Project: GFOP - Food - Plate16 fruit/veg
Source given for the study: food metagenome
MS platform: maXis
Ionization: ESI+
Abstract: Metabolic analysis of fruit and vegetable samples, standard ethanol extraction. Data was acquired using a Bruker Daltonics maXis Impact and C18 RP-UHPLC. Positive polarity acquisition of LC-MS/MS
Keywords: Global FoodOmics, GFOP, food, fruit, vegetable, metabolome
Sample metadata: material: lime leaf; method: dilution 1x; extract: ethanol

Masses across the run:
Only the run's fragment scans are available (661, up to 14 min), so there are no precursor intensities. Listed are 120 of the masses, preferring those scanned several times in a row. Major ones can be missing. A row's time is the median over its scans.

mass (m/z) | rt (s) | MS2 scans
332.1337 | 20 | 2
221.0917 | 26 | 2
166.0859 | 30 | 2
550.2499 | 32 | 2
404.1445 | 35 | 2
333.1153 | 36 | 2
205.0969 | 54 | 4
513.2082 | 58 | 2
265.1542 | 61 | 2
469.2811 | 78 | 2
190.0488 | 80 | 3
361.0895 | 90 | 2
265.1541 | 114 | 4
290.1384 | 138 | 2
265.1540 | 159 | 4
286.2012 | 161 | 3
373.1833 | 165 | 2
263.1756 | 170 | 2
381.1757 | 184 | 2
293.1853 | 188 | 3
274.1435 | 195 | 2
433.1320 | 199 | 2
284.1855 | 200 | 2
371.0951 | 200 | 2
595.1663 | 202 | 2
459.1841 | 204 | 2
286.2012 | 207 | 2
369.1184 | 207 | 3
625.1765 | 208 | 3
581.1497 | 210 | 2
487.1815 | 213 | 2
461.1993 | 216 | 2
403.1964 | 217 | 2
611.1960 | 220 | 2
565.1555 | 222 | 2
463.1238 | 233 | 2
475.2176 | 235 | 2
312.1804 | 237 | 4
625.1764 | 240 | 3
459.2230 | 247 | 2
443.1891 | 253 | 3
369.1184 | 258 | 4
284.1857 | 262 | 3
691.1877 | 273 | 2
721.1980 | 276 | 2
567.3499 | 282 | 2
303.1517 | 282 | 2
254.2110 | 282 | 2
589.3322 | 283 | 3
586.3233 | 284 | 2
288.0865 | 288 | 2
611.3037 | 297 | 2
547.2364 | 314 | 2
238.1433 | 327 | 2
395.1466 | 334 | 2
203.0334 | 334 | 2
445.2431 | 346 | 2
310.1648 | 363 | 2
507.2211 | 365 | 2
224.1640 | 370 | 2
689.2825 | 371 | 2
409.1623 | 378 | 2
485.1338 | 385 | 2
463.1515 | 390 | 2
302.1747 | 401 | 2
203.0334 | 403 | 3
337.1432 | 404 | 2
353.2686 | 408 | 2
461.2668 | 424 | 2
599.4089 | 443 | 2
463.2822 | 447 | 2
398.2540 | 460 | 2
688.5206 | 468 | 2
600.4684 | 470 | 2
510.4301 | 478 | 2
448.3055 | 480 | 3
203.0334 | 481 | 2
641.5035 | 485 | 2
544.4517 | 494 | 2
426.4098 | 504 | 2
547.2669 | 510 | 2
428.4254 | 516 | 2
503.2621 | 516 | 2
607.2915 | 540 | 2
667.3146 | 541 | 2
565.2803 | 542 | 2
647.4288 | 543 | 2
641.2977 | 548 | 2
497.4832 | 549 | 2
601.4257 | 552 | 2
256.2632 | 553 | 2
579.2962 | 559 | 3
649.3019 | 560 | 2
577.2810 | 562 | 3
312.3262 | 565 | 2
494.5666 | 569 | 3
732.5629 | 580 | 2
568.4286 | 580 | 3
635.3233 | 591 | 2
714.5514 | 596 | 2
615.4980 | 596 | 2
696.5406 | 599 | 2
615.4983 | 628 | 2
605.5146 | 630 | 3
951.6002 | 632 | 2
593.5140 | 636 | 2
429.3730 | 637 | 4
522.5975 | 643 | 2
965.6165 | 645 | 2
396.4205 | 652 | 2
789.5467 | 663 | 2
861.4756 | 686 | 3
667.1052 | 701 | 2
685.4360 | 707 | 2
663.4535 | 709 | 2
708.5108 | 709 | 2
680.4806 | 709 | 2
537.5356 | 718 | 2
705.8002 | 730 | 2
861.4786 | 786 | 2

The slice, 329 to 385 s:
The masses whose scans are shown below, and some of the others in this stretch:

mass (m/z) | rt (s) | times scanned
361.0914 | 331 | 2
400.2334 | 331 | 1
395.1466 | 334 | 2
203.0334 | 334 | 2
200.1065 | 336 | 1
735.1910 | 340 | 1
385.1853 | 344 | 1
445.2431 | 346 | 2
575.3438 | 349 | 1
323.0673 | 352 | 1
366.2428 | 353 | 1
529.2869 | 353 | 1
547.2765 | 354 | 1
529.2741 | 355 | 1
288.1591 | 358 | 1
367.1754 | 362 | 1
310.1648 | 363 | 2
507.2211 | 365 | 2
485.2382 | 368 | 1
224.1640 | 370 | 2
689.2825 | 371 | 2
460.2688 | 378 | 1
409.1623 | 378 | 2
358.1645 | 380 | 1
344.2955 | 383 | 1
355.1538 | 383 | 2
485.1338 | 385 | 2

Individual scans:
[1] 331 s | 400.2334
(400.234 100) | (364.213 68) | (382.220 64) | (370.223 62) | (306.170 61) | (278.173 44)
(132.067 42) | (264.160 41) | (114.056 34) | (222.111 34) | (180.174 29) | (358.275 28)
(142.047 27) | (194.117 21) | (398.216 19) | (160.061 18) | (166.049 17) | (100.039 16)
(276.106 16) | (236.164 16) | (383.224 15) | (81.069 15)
Tentatively candoxatrilat, COCCOCC(CC1(C(=O)NC2CCC(C(=O)O)CC2)CCCC1)C(=O)O (C20H33NO7, [M+H]+).
Possible structures for C20H33NO7 [M+H]+ (probability): candoxatrilat, COCCOCC(CC1(C(=O)NC2CCC(C(=O)O)CC2)CCCC1)C(=O)O, p=56% | other, p=44%
Fragment ions: 400.234 C20H34NO7+ precursor | 382.220 C20H32NO6+ (loss of H2O) | 370.223 C19H32NO6+ (loss of CH2O) | 364.213 C20H30NO5+ (loss of 2 H2O) | 306.170 C17H24NO4+ | 278.173 C16H24NO3+ | 276.106 C11H18NO7+ | 264.160 C15H22NO3+ | 236.164 C14H22NO2+ | 222.111 C12H16NO3+ | 194.117 C11H16NO2+ | 180.174 C12H22N+ | 166.049 C8H8NO3+ | 160.061 C6H10NO4+ | 114.056 C5H8NO2+ | 100.039 C4H6NO2+ | 81.069 C6H9+

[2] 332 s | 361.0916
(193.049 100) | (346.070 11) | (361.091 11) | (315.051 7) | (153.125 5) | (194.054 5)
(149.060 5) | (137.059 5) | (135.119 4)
Tentative composition C18H17O8+.
Fragment ions: 361.091 C18H17O8+ precursor | 346.070 C17H14O8+• | 315.051 C16H11O7+ (loss of C2H6O) | 193.049 C10H9O4+ | 149.060 C9H9O2+ | 137.059 C8H9O2+

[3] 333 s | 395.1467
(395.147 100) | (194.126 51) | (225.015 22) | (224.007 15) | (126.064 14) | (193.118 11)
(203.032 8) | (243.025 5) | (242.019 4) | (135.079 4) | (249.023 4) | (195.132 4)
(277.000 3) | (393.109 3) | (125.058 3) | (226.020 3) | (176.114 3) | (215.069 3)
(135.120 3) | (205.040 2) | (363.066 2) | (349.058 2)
Composition C21H24NaO6+; not identified further.

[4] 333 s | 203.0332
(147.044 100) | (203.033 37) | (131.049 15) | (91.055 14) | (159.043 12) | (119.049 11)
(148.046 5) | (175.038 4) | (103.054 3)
Composition C11H7O4+; not identified further. Class: Coumarins and derivatives.
Fragment ions: 203.033 C11H7O4+ precursor | 159.043 C10H7O2+ (loss of CO2) | 147.044 C9H7O2+ (loss of C2O2) | 131.049 C9H7O+ (loss of C2O3) | 119.049 C8H7O+ (loss of C3O3)

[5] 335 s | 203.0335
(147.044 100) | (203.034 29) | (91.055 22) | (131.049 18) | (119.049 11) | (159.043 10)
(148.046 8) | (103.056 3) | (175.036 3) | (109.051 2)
Composition C11H7O4+; not identified further. Class: Coumarins and derivatives.
Fragment ions: 203.034 C11H7O4+ precursor | 159.043 C10H7O2+ (loss of CO2) | 147.044 C9H7O2+ (loss of C2O2) | 131.049 C9H7O+ (loss of C2O3) | 119.049 C8H7O+ (loss of C3O3)

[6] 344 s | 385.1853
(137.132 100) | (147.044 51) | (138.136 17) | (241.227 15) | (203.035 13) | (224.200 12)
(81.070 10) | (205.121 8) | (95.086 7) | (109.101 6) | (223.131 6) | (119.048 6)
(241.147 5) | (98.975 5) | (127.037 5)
Tentative composition C19H29O8+.
Fragment ions: 223.131 C13H19O3+ | 205.121 C13H17O2+ | 147.044 C9H7O2+ | 137.132 C10H17+ | 119.048 C8H7O+ | 109.101 C8H13+ | 95.086 C7H11+ | 81.070 C6H9+

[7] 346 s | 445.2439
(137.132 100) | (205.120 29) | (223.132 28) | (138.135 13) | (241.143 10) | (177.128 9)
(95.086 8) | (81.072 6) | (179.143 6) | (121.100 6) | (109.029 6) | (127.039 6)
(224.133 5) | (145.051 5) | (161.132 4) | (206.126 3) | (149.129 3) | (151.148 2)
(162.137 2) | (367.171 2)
Small ions: 137.132 C10H17+, 127.039 C6H7O3+, 121.100 C9H13+, 109.029 C6H5O2+, 95.086 C7H11+. Candidate ion formulas, none certain: C23H33N4O5+, score 0.12. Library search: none.

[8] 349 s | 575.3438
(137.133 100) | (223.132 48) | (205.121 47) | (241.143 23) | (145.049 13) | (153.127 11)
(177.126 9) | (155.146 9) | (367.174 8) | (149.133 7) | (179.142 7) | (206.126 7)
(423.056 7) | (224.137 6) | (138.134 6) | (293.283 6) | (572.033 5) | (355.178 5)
Small ions: 153.127 C10H17O+, 149.133 C11H17+, 137.133 C10H17+. No formula scored well. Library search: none.

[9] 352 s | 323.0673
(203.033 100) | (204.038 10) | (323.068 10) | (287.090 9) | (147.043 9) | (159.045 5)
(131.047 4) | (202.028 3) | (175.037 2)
Tentatively CC(C)(Cl)C(O)COc1c2ccoc2cc2oc(=O)ccc12 (C16H15ClO5, [M+H]+). Class: Coumarins and derivatives.
Possible structures for C16H15ClO5 [M+H]+ (probability): CC(C)(Cl)C(O)COc1c2ccoc2cc2oc(=O)ccc12, p=56% | CC(C)(Cl)C(O)COc1coc2cc3oc(=O)ccc3cc12 (in silico), p=3% | other, p=41%
Fragment ions: 323.068 C16H16ClO5+ precursor | 287.090 C16H15O5+ (loss of HCl) | 203.033 C11H7O4+ | 159.045 C10H7O2+ | 147.043 C9H7O2+

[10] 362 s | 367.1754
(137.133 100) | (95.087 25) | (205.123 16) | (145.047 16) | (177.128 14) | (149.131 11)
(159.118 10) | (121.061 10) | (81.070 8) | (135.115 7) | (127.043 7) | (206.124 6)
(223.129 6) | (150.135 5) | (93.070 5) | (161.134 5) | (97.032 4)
Tentative composition C19H27O7+. This ion alone may not settle the call.
Fragment ions: 205.123 C13H17O2+ | 177.128 C12H17O+ | 149.131 C11H17+ | 137.133 C10H17+ | 93.070 C7H9+ | 81.070 C6H9+

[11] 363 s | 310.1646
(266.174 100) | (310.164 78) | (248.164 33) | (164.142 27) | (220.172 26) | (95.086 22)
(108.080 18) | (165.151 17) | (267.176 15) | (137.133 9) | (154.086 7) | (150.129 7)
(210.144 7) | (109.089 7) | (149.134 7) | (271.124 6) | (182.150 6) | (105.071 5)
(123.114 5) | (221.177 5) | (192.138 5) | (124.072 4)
Precursor loses CO2 to 266.174. Candidate ion formulas, none certain: C16H24NO5+, score 0.51. If C16H24NO5+: fragment formulas: 266.174 C15H24NO3+, 248.164 C15H22NO2+, 192.138 C12H18NO+, 154.086 C8H12NO2+, 137.133 C10H17+, 108.080 C7H10N+, 95.086 C7H11+. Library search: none.

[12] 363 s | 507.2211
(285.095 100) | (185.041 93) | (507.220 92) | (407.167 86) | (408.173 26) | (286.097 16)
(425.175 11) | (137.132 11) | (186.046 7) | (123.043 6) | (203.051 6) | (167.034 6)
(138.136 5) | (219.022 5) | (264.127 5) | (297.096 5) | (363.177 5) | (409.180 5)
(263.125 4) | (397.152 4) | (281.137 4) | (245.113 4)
Tentative composition C24H36NaO10+.
Fragment ions: 507.220 C24H36NaO10+ precursor | 425.175 C19H30NaO9+ (loss of C5H6O) | 363.177 C18H28NaO6+ | 263.125 C13H20NaO4+ | 245.113 C13H18NaO3+ | 203.051 C6H12NaO6+ | 185.041 C6H10NaO5+ | 167.034 C8H7O4+ | 137.132 C10H17+ | 123.043 C7H7O2+

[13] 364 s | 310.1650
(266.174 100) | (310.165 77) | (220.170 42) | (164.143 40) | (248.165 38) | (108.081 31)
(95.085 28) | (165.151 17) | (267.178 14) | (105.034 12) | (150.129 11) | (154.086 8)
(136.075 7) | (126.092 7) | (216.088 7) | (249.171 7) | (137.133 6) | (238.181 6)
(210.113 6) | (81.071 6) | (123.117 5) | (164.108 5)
Precursor loses CO2 to 266.174. Candidate ion formulas, none certain: C16H24NO5+, score 0.71. If C16H24NO5+: assigned product ions: 266.174 C15H24NO3+, 248.165 C15H22NO2+, 220.170 C14H22NO+, 210.113 C11H16NO3+, 164.143 C11H18N+, 154.086 C8H12NO2+, 137.133 C10H17+, 136.075 C8H10NO+, 123.117 C9H15+, 108.081 C7H10N+, 105.034 C7H5O+, 95.085 C7H11+, 81.071 C6H9+. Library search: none.

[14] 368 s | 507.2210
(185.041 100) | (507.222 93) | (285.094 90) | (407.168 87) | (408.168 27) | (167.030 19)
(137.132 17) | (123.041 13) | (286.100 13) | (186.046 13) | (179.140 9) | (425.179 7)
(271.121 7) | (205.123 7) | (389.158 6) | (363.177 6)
Tentative composition C24H36NaO10+.
Fragment ions: 507.222 C24H36NaO10+ precursor | 363.177 C18H28NaO6+ | 285.094 C11H18NaO7+ | 205.123 C13H17O2+ | 185.041 C6H10NaO5+ | 179.140 C10H20NaO+ | 137.132 C10H17+ | 123.041 C5H8NaO2+

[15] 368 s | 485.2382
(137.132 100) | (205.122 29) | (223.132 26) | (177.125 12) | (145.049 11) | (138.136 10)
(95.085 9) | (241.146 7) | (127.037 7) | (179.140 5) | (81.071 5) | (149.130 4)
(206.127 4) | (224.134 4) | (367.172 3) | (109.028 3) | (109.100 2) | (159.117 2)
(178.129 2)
Small ions: 137.132 C10H17+, 95.085 C7H11+. No formula scored well. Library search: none.

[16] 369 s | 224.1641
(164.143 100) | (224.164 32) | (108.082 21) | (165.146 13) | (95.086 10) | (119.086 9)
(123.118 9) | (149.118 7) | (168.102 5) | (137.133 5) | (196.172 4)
Likely formula C13H21NO2 ([M+H]+, ion C13H22NO2+).
Fragment ions: 224.164 C13H22NO2+ precursor | 168.102 C9H14NO2+ (loss of C4H8) | 164.143 C11H18N+ (loss of C2H4O2) | 137.133 C10H17+ (loss of C3H5NO2) | 119.086 C9H11+ | 108.082 C7H10N+

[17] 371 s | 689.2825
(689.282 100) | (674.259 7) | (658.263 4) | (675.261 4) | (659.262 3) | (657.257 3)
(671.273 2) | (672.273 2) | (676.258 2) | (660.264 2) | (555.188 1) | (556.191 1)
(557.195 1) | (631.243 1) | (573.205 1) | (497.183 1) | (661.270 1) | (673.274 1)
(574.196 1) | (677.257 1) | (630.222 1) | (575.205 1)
Precursor loses H2O to 671.273, CH4O to 657.257. No formula scored well. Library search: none.

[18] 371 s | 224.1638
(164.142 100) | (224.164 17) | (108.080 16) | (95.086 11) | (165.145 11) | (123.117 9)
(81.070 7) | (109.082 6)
Likely formula C13H21NO2 ([M+H]+, ion C13H22NO2+).
Fragment ions: 224.164 C13H22NO2+ precursor | 164.142 C11H18N+ (loss of C2H4O2) | 123.117 C9H15+ | 108.080 C7H10N+ | 95.086 C7H11+ | 81.070 C6H9+

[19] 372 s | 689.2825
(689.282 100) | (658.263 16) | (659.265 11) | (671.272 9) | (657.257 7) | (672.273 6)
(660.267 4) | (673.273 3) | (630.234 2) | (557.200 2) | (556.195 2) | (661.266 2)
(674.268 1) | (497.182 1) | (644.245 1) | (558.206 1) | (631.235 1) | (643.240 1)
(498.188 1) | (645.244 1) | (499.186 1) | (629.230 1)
Precursor loses H2O to 671.272, CH4O to 657.257. No formula scored well. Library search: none.

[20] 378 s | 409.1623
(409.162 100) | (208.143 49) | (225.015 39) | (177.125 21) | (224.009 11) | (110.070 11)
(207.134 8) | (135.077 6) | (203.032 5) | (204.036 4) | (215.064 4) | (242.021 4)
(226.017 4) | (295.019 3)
Composition C22H26NaO6+; not identified further.
Fragment ions: 409.162 C22H26NaO6+ precursor | 295.019 C14H8NaO6+ | 225.015 C11H6NaO4+ | 207.134 C11H20NaO2+ | 203.032 C9H8NaO4+ | 177.125 C10H18NaO+

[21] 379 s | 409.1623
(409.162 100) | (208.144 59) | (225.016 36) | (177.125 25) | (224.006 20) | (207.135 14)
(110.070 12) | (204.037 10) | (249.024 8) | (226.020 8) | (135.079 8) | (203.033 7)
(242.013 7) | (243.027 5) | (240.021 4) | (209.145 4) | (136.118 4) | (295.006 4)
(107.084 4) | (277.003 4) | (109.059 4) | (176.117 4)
Composition C22H26NaO6+; not identified further.
Fragment ions: 409.162 C22H26NaO6+ precursor | 225.016 C11H6NaO4+ | 207.135 C11H20NaO2+ | 203.033 C11H7O4+ | 177.125 C10H18NaO+

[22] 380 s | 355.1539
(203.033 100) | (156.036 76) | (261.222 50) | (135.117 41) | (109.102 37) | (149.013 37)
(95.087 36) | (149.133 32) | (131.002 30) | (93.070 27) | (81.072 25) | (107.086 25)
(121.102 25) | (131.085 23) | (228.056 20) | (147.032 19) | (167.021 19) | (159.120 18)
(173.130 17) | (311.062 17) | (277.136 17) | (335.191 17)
Tentative composition C21H23O5+. Some main peaks are unassigned, so the spectrum may be mixed.

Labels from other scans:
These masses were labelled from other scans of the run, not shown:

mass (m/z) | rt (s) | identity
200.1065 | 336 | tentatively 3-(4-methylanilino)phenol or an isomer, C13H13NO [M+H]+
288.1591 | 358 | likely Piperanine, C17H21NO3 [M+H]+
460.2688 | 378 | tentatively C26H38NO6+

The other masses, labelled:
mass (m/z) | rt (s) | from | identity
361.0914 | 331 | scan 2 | tentatively C18H17O8+
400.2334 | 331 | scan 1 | tentatively candoxatrilat, C20H33NO7 [M+H]+
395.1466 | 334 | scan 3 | probably C21H24NaO6+
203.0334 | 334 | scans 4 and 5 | C11H7O4+
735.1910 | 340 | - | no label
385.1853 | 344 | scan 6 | tentatively C19H29O8+
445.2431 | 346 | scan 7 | no label
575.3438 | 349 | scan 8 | no label
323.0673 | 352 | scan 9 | tentatively CC(C)(Cl)C(O)COc1c2ccoc2cc2oc(=O)ccc12, C16H15ClO5 [M+H]+
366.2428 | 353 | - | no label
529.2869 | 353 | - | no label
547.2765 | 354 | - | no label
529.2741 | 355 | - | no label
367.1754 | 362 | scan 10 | tentatively C19H27O7+
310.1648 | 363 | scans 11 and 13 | no label
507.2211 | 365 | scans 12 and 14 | tentatively C24H36NaO10+
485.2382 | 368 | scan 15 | no label
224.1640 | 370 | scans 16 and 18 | probably C13H21NO2 [M+H]+
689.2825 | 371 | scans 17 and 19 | no label
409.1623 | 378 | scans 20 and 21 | C22H26NaO6+
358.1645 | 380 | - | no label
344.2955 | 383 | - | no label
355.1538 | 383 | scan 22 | tentatively C21H23O5+ (the spectrum may be mixed)
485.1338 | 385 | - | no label